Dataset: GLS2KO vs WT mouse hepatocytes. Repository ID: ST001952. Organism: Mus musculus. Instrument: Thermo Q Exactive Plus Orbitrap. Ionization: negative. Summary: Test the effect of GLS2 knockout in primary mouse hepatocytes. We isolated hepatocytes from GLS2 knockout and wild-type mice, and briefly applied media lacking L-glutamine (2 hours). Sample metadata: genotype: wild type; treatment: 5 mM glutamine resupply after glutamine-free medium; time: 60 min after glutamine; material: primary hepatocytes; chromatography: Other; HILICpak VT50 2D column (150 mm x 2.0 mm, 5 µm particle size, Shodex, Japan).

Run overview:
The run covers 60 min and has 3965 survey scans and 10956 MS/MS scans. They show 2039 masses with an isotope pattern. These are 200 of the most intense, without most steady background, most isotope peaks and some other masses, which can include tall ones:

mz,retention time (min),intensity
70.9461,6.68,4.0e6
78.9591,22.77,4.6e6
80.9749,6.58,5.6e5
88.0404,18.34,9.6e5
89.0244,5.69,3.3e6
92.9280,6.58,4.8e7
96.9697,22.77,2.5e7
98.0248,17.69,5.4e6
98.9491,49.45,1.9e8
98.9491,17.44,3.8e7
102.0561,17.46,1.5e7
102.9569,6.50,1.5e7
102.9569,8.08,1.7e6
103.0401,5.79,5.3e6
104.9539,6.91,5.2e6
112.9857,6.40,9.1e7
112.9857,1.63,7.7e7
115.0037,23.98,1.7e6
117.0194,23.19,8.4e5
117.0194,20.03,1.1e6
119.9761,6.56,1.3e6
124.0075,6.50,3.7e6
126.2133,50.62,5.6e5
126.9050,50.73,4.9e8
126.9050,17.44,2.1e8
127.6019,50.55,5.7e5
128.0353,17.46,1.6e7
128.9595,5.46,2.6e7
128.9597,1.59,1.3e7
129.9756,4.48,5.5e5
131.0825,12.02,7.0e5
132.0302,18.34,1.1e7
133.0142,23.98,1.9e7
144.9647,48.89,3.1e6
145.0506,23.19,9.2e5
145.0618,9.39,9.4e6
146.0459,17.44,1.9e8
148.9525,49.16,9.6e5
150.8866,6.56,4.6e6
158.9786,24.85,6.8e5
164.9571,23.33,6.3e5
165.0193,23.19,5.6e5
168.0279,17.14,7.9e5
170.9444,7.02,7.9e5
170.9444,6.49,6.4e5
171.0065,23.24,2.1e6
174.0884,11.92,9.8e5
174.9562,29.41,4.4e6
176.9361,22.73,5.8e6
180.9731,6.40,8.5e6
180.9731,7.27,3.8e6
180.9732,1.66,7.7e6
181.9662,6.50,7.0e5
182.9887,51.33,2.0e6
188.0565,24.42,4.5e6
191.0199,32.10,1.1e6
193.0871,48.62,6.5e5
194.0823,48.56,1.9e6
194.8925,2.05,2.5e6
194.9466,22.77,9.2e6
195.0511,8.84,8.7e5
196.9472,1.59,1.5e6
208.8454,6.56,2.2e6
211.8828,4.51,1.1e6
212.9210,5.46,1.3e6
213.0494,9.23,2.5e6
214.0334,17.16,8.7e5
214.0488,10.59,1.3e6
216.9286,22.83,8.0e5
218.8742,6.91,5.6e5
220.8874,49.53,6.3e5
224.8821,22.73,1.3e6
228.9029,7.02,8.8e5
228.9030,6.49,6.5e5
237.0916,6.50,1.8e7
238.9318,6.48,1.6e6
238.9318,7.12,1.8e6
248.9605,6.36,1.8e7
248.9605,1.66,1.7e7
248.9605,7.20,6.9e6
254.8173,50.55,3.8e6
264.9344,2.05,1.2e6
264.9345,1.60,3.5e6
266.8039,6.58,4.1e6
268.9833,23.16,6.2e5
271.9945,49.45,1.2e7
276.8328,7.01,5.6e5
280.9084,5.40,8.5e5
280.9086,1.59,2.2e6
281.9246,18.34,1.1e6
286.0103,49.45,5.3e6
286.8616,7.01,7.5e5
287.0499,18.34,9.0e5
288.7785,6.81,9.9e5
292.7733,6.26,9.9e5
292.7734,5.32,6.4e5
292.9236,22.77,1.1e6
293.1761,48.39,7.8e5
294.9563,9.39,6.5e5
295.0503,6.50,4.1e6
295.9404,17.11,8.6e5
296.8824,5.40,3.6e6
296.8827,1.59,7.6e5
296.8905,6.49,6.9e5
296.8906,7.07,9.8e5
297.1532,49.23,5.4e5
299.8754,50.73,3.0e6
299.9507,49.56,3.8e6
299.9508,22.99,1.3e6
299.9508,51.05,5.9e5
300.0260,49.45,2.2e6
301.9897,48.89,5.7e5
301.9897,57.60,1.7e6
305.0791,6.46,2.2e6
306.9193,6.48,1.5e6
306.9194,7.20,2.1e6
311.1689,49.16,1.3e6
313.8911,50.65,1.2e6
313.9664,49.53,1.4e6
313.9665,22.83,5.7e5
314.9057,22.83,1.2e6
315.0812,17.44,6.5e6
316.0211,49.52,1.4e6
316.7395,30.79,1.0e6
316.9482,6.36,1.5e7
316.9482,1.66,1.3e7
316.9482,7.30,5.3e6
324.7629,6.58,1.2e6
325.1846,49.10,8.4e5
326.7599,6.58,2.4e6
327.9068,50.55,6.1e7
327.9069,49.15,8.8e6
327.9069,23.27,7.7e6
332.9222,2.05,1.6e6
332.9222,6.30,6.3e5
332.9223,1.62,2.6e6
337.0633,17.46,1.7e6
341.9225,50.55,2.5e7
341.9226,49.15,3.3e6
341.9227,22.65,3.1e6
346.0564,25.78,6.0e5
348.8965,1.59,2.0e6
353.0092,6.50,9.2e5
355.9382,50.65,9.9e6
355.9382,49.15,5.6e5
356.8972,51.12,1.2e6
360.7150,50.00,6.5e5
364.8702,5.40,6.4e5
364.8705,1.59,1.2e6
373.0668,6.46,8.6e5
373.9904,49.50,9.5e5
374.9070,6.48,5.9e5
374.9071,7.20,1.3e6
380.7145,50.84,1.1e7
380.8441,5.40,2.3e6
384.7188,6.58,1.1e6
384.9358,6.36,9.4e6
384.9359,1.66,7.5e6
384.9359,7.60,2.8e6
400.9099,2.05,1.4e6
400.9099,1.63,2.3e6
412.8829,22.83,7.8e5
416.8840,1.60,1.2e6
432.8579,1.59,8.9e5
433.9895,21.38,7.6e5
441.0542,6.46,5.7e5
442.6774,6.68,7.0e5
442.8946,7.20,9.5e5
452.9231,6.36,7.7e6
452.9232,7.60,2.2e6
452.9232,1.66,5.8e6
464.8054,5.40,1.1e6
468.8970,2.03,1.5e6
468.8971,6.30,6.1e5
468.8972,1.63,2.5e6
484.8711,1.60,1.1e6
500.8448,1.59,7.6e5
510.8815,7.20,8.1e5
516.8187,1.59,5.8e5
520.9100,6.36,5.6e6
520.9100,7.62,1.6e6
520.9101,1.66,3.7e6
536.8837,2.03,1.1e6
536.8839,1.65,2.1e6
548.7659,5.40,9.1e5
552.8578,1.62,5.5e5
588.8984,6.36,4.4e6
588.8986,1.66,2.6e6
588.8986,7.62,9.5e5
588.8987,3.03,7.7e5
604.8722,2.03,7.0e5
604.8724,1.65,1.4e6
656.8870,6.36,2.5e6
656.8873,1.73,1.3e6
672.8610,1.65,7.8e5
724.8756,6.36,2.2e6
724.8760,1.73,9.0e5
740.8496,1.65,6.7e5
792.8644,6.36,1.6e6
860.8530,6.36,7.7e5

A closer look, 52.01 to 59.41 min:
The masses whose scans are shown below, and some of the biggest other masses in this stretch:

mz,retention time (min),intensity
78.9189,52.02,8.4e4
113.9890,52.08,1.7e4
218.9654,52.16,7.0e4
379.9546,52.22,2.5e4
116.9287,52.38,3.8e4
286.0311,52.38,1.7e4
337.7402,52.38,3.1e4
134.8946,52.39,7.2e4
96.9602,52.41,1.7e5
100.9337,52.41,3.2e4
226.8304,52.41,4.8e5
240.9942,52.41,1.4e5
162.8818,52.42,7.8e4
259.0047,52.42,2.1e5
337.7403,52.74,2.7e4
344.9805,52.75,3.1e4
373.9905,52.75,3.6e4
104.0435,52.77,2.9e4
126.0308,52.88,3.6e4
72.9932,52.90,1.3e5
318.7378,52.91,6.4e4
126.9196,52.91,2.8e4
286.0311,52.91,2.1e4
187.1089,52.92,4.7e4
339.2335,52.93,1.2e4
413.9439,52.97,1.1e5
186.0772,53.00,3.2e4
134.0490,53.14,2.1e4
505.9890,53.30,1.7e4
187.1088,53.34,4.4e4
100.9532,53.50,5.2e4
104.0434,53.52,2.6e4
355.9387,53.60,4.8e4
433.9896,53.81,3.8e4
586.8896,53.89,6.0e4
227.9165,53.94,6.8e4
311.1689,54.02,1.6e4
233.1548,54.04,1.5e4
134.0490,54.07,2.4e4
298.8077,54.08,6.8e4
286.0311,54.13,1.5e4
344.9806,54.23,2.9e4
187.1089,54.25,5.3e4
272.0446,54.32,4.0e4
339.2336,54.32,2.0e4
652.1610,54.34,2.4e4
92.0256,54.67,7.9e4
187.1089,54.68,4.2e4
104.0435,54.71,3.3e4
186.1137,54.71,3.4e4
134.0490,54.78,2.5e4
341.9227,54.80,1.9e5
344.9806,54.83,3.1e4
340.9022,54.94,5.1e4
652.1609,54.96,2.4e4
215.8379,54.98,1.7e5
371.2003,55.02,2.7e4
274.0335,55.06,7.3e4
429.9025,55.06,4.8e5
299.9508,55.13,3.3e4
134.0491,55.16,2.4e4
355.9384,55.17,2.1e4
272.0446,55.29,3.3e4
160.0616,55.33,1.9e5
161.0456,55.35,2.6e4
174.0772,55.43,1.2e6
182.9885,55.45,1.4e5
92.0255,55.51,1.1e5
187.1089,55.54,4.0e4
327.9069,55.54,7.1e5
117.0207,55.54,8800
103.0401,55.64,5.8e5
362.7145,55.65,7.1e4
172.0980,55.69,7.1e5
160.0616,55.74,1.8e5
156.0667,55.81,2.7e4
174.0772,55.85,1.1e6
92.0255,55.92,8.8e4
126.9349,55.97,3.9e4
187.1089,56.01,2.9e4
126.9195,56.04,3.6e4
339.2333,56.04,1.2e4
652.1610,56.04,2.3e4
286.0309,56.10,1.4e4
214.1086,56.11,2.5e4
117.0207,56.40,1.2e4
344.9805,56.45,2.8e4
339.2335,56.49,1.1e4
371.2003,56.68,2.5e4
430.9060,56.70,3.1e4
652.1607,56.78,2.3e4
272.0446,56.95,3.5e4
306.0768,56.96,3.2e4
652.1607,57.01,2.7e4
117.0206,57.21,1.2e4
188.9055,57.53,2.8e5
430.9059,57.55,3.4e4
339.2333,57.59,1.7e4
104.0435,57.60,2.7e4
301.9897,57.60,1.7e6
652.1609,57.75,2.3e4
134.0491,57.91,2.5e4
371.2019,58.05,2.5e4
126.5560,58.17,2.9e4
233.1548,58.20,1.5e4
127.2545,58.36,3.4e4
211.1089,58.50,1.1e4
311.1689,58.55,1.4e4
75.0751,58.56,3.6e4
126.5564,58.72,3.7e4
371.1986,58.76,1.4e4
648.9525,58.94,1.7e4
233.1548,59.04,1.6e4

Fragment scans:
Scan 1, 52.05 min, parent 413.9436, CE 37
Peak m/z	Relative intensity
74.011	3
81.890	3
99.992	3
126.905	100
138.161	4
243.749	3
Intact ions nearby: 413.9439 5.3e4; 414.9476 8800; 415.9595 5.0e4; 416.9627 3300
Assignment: Reads as inorganic or metal-containing ion.

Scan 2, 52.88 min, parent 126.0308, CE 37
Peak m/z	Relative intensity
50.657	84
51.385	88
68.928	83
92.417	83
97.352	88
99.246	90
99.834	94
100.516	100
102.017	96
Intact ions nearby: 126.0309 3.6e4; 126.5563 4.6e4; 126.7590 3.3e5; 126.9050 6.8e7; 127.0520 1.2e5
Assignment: Best ion formula, uncertain: C4H4N3O2-. Another ion of the same compound would help confirm this. Some main peaks are unassigned, so the spectrum may be mixed. The spectrum may be mixed.

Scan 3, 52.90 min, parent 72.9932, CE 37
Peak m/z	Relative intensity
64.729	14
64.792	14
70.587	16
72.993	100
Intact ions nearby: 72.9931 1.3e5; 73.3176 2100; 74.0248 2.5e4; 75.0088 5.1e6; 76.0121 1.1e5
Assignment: Best ion formula, uncertain: C2HO3-. Possibly formed in the source.

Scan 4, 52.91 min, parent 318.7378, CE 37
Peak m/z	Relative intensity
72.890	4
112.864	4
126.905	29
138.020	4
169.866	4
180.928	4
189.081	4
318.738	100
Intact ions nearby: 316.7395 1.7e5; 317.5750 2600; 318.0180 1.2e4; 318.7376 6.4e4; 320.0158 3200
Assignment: Reads as inorganic or metal-containing ion.

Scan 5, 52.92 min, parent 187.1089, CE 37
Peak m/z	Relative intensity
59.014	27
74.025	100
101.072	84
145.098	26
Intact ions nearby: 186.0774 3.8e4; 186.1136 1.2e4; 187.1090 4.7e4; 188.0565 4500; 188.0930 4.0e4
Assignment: Likely formula C8H16N2O3 ([M-H]-, ion C8H15N2O3-). Class: Carboxylic acids and derivatives.
Assigned peaks: 145.098: C6H13N2O2- loss of C2H2O | 101.072: C4H9N2O- loss of C4H6O2 | 74.025: C2H4NO2- | 59.014: C2H3O2-

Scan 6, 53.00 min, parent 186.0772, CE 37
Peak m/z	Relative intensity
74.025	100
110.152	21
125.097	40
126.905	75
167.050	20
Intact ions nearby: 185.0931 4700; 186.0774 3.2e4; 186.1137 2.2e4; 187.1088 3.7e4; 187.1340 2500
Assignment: Best ion formula, uncertain: C8H12NO4-. Some main peaks are unassigned, so the spectrum may be mixed.

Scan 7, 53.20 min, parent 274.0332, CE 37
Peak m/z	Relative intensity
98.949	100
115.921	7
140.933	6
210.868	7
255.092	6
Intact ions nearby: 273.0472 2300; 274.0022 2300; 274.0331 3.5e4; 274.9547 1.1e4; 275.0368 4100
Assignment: Reads as inorganic or metal-containing ion.

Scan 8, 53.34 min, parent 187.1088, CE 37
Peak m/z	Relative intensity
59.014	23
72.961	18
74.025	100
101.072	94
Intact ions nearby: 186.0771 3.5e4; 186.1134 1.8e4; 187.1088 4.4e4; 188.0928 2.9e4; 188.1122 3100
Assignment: Likely formula C8H16N2O3 ([M-H]-, ion C8H15N2O3-). Class: Carboxylic acids and derivatives.
Assigned peaks: 101.072: C4H9N2O- loss of C4H6O2 | 74.025: C2H4NO2- | 59.014: C2H3O2-

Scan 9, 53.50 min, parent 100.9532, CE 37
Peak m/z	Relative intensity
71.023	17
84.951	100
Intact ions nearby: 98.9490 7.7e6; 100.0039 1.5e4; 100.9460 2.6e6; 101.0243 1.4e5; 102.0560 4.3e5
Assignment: Reads as inorganic or metal-containing ion. The spectrum may be mixed.

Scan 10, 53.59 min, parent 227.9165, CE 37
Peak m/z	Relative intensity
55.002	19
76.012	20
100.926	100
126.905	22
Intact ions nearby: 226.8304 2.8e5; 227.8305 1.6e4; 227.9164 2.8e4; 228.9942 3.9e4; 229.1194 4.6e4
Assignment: Reads as inorganic or metal-containing ion.

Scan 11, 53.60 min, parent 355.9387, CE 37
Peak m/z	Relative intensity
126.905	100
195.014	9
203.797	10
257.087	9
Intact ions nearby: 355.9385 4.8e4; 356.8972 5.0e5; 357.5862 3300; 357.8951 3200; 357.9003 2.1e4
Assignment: Reads as inorganic or metal-containing ion.

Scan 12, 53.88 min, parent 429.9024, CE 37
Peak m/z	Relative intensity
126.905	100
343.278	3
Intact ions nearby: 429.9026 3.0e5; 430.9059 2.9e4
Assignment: Reads as inorganic or metal-containing ion.

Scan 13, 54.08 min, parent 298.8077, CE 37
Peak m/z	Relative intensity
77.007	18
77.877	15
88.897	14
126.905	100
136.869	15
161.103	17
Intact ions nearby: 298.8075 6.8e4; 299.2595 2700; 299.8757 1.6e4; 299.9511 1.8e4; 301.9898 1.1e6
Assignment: Reads as inorganic or metal-containing ion.

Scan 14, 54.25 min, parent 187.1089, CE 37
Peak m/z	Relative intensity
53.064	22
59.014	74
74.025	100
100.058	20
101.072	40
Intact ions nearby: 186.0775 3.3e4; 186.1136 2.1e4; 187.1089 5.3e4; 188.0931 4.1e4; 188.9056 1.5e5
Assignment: Likely formula C8H16N2O3 ([M-H]-, ion C8H15N2O3-). Class: Carboxylic acids and derivatives.
Assigned peaks: 101.072: C4H9N2O- loss of C4H6O2 | 74.025: C2H4NO2- | 59.014: C2H3O2-

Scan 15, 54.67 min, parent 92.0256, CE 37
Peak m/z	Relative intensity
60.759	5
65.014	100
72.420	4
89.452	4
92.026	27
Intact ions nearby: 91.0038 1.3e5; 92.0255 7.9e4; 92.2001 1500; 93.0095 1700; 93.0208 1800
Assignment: Likely formula C4H3N3 ([M-H]-, ion C4H2N3-). Class: Organonitrogen compounds. A better scan would help confirm this.
Assigned peaks: 92.026: C4H2N3- precursor | 65.014: C3HN2- loss of HCN
Chance of each structure for C4H3N3 [M-H]-: 2-(aminomethylidene)propanedinitrile, N#CC(C#N)=CN 43% | 2-aminobut-2-enedinitrile, N#CC=C(N)C#N 4% | 1H-pyrazole-4-carbonitrile, N#Cc1cn[nH]c1 3% | none of these 50%

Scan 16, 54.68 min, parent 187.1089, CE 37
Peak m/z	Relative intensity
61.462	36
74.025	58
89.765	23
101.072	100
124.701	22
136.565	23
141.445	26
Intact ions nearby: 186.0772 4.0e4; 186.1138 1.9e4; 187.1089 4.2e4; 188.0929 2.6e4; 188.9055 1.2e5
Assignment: Likely formula C8H16N2O3 ([M-H]-, ion C8H15N2O3-). Class: Carboxylic acids and derivatives.
Assigned peaks: 101.072: C4H9N2O- loss of C4H6O2 | 74.025: C2H4NO2-

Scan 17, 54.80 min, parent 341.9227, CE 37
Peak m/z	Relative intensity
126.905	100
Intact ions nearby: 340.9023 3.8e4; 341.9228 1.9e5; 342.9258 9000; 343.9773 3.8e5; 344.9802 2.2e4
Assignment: Reads as inorganic or metal-containing ion.

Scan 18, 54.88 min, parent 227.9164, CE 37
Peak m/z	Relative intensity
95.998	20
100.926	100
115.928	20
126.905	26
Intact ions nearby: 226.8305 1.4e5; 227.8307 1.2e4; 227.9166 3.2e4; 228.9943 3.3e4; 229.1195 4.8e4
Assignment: Reads as inorganic or metal-containing ion.

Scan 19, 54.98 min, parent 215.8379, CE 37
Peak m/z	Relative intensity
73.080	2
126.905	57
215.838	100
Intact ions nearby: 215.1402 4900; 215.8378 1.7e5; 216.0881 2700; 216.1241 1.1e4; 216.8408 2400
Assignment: Reads as inorganic or metal-containing ion.

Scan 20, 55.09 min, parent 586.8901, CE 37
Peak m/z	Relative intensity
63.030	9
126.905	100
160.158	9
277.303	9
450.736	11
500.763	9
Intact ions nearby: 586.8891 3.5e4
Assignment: Reads as inorganic or metal-containing ion.

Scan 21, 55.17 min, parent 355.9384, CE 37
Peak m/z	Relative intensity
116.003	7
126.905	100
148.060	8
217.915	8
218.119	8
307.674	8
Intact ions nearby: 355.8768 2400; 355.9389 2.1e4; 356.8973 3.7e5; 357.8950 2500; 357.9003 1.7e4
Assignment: Reads as inorganic or metal-containing ion.

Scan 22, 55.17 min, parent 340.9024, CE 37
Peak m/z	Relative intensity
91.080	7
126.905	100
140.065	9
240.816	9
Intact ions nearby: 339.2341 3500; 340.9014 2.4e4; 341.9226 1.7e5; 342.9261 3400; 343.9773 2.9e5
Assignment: Reads as inorganic or metal-containing ion.

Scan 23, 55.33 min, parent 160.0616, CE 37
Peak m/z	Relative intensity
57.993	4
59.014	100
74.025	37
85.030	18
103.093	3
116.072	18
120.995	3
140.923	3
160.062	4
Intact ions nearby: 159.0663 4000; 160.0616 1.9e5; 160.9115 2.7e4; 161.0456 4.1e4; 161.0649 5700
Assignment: Composition C6H10NO4-; not identified further.
Assigned peaks: 160.062: C6H10NO4- precursor | 116.072: C5H10NO2- loss of CO2 | 85.030: C4H5O2- loss of C2H5NO2 | 74.025: C2H4NO2- loss of C4H6O2 | 59.014: C2H3O2- | 57.993: CNO2-

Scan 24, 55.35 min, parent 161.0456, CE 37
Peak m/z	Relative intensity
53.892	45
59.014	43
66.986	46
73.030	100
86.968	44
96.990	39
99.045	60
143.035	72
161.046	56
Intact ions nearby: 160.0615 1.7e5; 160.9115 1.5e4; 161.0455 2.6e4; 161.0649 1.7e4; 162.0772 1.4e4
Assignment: Likely formula C6H10O5 ([M-H]-, ion C6H9O5-). The spectrum may be mixed.
Assigned peaks: 161.046: C6H9O5- precursor | 143.035: C6H7O4- loss of H2O | 99.045: C5H7O2- loss of CH2O3 | 73.030: C3H5O2- loss of C3H4O3 | 59.014: C2H3O2-
Chance of each structure for C6H10O5 [M-H]-: 3-Hydroxyadipic acid, O=C(O)CCC(O)CC(=O)O 20% | 2-Deoxyinosose, O=C1CC(O)C(O)C(O)C1O 11% | 5,6-dihydroxy-2-oxohexanoic acid, O=C(O)C(=O)CCC(O)CO 8% | 3-hydroxy-2-methylpentanedioic acid, CC(C(=O)O)C(O)CC(=O)O 7% | none of these 54%

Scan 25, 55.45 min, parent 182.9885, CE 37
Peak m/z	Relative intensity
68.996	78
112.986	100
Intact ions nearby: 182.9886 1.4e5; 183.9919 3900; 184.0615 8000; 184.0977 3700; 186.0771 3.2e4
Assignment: Composition C3HF6O2-; not identified further.
Assigned peaks: 112.986: C2F3O2- loss of CHF3 | 68.996: CF3-

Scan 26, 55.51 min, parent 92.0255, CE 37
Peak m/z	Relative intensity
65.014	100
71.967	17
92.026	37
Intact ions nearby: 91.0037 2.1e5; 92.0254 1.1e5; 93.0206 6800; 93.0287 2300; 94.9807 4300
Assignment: Likely formula C4H3N3 ([M-H]-, ion C4H2N3-).
Assigned peaks: 92.026: C4H2N3- precursor | 65.014: C3HN2- loss of HCN

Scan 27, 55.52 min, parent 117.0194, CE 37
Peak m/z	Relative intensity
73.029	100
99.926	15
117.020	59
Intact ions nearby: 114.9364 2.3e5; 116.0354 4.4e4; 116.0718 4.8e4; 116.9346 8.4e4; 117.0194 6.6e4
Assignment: Likely formula C4H6O4 ([M-H]-, ion C4H5O4-).
Assigned peaks: 117.020: C4H5O4- precursor | 73.029: C3H5O2- loss of CO2
Chance of each structure for C4H6O4 [M-H]-: Succinic acid, O=C(O)CCC(=O)O 15% | Methylmalonic acid, CC(C(=O)O)C(=O)O 3% | none of these 82%

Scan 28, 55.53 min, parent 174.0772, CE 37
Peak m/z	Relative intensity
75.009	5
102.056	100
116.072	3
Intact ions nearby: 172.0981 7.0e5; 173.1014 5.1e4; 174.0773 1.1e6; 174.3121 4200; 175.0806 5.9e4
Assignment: Likely formula C7H13NO4 ([M-H]-, ion C7H12NO4-). Class: Carboxylic acids and derivatives.
Assigned peaks: 102.056: C4H8NO2- loss of C3H4O2 | 75.009: C2H3O3- loss of C5H9NO

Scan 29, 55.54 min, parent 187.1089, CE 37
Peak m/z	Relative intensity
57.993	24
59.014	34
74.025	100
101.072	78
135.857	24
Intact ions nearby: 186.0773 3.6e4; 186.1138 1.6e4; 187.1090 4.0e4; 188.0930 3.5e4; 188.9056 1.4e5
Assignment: Likely formula C8H16N2O3 ([M-H]-, ion C8H15N2O3-). Class: Carboxylic acids and derivatives.
Assigned peaks: 101.072: C4H9N2O- loss of C4H6O2 | 74.025: C2H4NO2- | 59.014: C2H3O2- | 57.993: CNO2-

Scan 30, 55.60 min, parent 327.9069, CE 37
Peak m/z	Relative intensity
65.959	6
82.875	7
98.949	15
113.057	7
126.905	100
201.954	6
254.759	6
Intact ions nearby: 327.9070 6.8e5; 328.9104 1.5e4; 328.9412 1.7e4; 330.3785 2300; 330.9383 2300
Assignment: Reads as inorganic or metal-containing ion.

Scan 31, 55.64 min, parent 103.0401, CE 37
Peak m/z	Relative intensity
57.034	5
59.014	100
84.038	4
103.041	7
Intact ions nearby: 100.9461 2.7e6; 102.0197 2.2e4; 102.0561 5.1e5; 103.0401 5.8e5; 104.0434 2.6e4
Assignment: Composition C4H7O3-; not identified further.
Assigned peaks: 103.041: C4H7O3- precursor | 59.014: C2H3O2- loss of C2H4O | 57.034: C3H5O- loss of CH2O2

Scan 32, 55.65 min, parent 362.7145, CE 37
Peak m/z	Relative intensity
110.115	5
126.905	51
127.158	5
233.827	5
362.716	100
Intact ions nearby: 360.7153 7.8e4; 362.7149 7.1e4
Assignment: Reads as inorganic or metal-containing ion.

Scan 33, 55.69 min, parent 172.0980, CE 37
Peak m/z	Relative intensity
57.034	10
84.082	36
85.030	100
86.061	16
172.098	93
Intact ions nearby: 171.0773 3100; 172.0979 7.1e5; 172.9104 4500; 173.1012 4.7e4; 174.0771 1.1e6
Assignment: Likely formula C8H15NO3 ([M-H]-, ion C8H14NO3-).
Assigned peaks: 172.098: C8H14NO3- precursor | 86.061: C4H8NO- loss of C4H6O2 | 85.030: C4H5O2- loss of C4H9NO | 84.082: C5H10N- loss of C3H4O3 | 57.034: C3H5O-
Chance of each structure for C8H15NO3 [M-H]-: CC(C)(C(=O)O)N1CCOCC1 33% | none of these 67%

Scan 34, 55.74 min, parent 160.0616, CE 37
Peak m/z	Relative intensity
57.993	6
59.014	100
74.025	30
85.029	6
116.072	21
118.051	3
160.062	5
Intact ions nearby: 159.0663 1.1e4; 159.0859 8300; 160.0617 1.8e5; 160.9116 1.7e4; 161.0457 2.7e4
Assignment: Composition C6H10NO4-; not identified further.
Assigned peaks: 160.062: C6H10NO4- precursor | 116.072: C5H10NO2- loss of CO2 | 85.029: C4H5O2- loss of C2H5NO2 | 74.025: C2H4NO2- loss of C4H6O2 | 59.014: C2H3O2- | 57.993: CNO2-

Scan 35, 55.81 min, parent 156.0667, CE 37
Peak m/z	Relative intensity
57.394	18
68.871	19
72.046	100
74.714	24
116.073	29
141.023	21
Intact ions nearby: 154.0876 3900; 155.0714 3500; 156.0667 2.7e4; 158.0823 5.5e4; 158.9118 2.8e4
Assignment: Likely formula C7H11NO3 ([M-H]-, ion C7H10NO3-).
Assigned peaks: 72.046: C3H6NO- loss of C4H4O2

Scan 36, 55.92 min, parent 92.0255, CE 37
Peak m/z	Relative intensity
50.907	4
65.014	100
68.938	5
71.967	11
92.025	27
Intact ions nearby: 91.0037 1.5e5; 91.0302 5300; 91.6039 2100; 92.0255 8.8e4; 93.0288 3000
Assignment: Likely formula C4H3N3 ([M-H]-, ion C4H2N3-).
Assigned peaks: 92.025: C4H2N3- precursor | 65.014: C3HN2- loss of HCN
Chance of each structure for C4H3N3 [M-H]-: 2-(aminomethylidene)propanedinitrile, N#CC(C#N)=CN 8% | 1H-pyrazole-3-carbonitrile, N#Cc1cc[nH]n1 4% | none of these 88%

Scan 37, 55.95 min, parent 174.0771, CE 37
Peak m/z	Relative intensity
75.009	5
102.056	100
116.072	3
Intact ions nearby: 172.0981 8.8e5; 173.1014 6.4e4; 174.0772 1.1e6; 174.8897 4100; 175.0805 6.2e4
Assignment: Likely formula C7H13NO4 ([M-H]-, ion C7H12NO4-). Class: Carboxylic acids and derivatives.
Assigned peaks: 102.056: C4H8NO2- loss of C3H4O2 | 75.009: C2H3O3- loss of C5H9NO

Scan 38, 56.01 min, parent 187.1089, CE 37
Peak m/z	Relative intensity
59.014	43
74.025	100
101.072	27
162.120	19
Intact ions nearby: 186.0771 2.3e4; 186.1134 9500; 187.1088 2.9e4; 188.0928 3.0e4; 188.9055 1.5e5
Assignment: Likely formula C8H16N2O3 ([M-H]-, ion C8H15N2O3-). Class: Carboxylic acids and derivatives.
Assigned peaks: 101.072: C4H9N2O- loss of C4H6O2 | 74.025: C2H4NO2- | 59.014: C2H3O2-

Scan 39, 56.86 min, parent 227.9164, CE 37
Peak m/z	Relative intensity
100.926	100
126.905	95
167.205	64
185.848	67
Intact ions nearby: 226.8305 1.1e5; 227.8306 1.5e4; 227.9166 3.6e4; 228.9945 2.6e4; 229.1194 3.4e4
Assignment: Reads as inorganic or metal-containing ion.

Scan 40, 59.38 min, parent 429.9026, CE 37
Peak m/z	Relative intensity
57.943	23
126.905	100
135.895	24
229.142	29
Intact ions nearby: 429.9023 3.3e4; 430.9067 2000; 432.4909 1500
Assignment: Reads as inorganic or metal-containing ion.

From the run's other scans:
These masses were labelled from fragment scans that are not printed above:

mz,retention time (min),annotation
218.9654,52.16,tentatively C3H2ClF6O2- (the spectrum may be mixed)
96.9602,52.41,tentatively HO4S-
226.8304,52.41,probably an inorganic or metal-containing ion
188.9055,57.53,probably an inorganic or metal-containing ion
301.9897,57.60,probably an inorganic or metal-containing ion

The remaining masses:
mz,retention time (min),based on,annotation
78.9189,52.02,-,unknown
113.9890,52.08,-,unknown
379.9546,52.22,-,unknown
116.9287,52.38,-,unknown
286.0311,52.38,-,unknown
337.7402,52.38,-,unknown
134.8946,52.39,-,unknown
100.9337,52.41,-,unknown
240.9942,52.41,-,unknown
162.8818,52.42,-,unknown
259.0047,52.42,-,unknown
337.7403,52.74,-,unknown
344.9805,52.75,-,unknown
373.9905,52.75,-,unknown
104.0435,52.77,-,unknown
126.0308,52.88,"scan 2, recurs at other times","tentatively C4H4N3O2- (the spectrum may be mixed) (perhaps background, or a peak's tail)"
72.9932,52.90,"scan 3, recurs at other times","tentatively C2HO3- (perhaps background, or a peak's tail)"
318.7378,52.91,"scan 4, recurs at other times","probably an inorganic or metal-containing ion (perhaps background, or a peak's tail)"
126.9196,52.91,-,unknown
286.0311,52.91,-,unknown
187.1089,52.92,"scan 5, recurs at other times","probably C8H16N2O3 [M-H]- (perhaps background, or a peak's tail)"
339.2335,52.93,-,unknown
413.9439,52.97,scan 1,probably an inorganic or metal-containing ion
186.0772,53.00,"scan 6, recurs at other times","tentatively C8H12NO4- (the spectrum may be mixed) (perhaps background, or a peak's tail)"
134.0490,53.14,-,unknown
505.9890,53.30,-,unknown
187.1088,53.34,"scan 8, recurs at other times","probably C8H16N2O3 [M-H]- (perhaps background, or a peak's tail)"
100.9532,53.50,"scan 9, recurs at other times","probably an inorganic or metal-containing ion (perhaps background, or a peak's tail)"
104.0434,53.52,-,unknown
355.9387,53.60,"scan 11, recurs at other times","probably an inorganic or metal-containing ion (perhaps background, or a peak's tail)"
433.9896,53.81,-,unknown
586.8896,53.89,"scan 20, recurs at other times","probably an inorganic or metal-containing ion (perhaps background, or a peak's tail)"
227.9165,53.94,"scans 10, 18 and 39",probably an inorganic or metal-containing ion
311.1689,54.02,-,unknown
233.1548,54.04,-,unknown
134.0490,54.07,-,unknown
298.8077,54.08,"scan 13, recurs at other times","probably an inorganic or metal-containing ion (perhaps background, or a peak's tail)"
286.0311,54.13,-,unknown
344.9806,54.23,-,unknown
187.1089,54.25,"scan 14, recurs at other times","probably C8H16N2O3 [M-H]- (perhaps background, or a peak's tail)"
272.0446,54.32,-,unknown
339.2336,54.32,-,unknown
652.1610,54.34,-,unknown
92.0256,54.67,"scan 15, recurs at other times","probably C4H3N3 [M-H]- (perhaps background, or a peak's tail)"
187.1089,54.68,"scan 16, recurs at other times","probably C8H16N2O3 [M-H]- (perhaps background, or a peak's tail)"
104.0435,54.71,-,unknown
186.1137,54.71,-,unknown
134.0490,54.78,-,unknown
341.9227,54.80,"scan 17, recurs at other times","probably an inorganic or metal-containing ion (perhaps background, or a peak's tail)"
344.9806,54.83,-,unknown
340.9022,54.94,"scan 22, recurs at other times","probably an inorganic or metal-containing ion (perhaps background, or a peak's tail)"
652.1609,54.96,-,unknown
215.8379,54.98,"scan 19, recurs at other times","probably an inorganic or metal-containing ion (perhaps background, or a peak's tail)"
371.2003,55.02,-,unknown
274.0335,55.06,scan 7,probably an inorganic or metal-containing ion
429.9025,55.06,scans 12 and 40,probably an inorganic or metal-containing ion
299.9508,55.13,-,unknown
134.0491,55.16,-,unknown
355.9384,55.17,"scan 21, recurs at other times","probably an inorganic or metal-containing ion (perhaps background, or a peak's tail)"
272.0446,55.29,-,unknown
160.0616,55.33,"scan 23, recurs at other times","C6H10NO4- (perhaps background, or a peak's tail)"
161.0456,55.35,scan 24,probably C6H10O5 [M-H]- (the spectrum may be mixed)
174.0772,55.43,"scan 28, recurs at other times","probably C7H13NO4 [M-H]- (perhaps background, or a peak's tail)"
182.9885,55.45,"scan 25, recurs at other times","C3HF6O2- (perhaps background, or a peak's tail)"
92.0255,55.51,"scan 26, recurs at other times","probably C4H3N3 [M-H]- (perhaps background, or a peak's tail)"
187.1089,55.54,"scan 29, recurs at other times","probably C8H16N2O3 [M-H]- (perhaps background, or a peak's tail)"
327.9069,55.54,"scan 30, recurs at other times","probably an inorganic or metal-containing ion (perhaps background, or a peak's tail)"
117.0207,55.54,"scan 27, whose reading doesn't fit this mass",unknown
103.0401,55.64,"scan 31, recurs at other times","C4H7O3- (perhaps background, or a peak's tail)"
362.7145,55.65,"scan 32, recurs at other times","probably an inorganic or metal-containing ion (perhaps background, or a peak's tail)"
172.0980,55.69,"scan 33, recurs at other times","probably C8H15NO3 [M-H]- (perhaps background, or a peak's tail)"
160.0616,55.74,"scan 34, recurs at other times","C6H10NO4- (perhaps background, or a peak's tail)"
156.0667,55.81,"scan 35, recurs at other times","probably C7H11NO3 [M-H]- (perhaps background, or a peak's tail)"
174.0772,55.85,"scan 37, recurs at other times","probably C7H13NO4 [M-H]- (perhaps background, or a peak's tail)"
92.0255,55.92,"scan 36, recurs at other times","probably C4H3N3 [M-H]- (perhaps background, or a peak's tail)"
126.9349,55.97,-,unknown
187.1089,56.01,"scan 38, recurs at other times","probably C8H16N2O3 [M-H]- (perhaps background, or a peak's tail)"
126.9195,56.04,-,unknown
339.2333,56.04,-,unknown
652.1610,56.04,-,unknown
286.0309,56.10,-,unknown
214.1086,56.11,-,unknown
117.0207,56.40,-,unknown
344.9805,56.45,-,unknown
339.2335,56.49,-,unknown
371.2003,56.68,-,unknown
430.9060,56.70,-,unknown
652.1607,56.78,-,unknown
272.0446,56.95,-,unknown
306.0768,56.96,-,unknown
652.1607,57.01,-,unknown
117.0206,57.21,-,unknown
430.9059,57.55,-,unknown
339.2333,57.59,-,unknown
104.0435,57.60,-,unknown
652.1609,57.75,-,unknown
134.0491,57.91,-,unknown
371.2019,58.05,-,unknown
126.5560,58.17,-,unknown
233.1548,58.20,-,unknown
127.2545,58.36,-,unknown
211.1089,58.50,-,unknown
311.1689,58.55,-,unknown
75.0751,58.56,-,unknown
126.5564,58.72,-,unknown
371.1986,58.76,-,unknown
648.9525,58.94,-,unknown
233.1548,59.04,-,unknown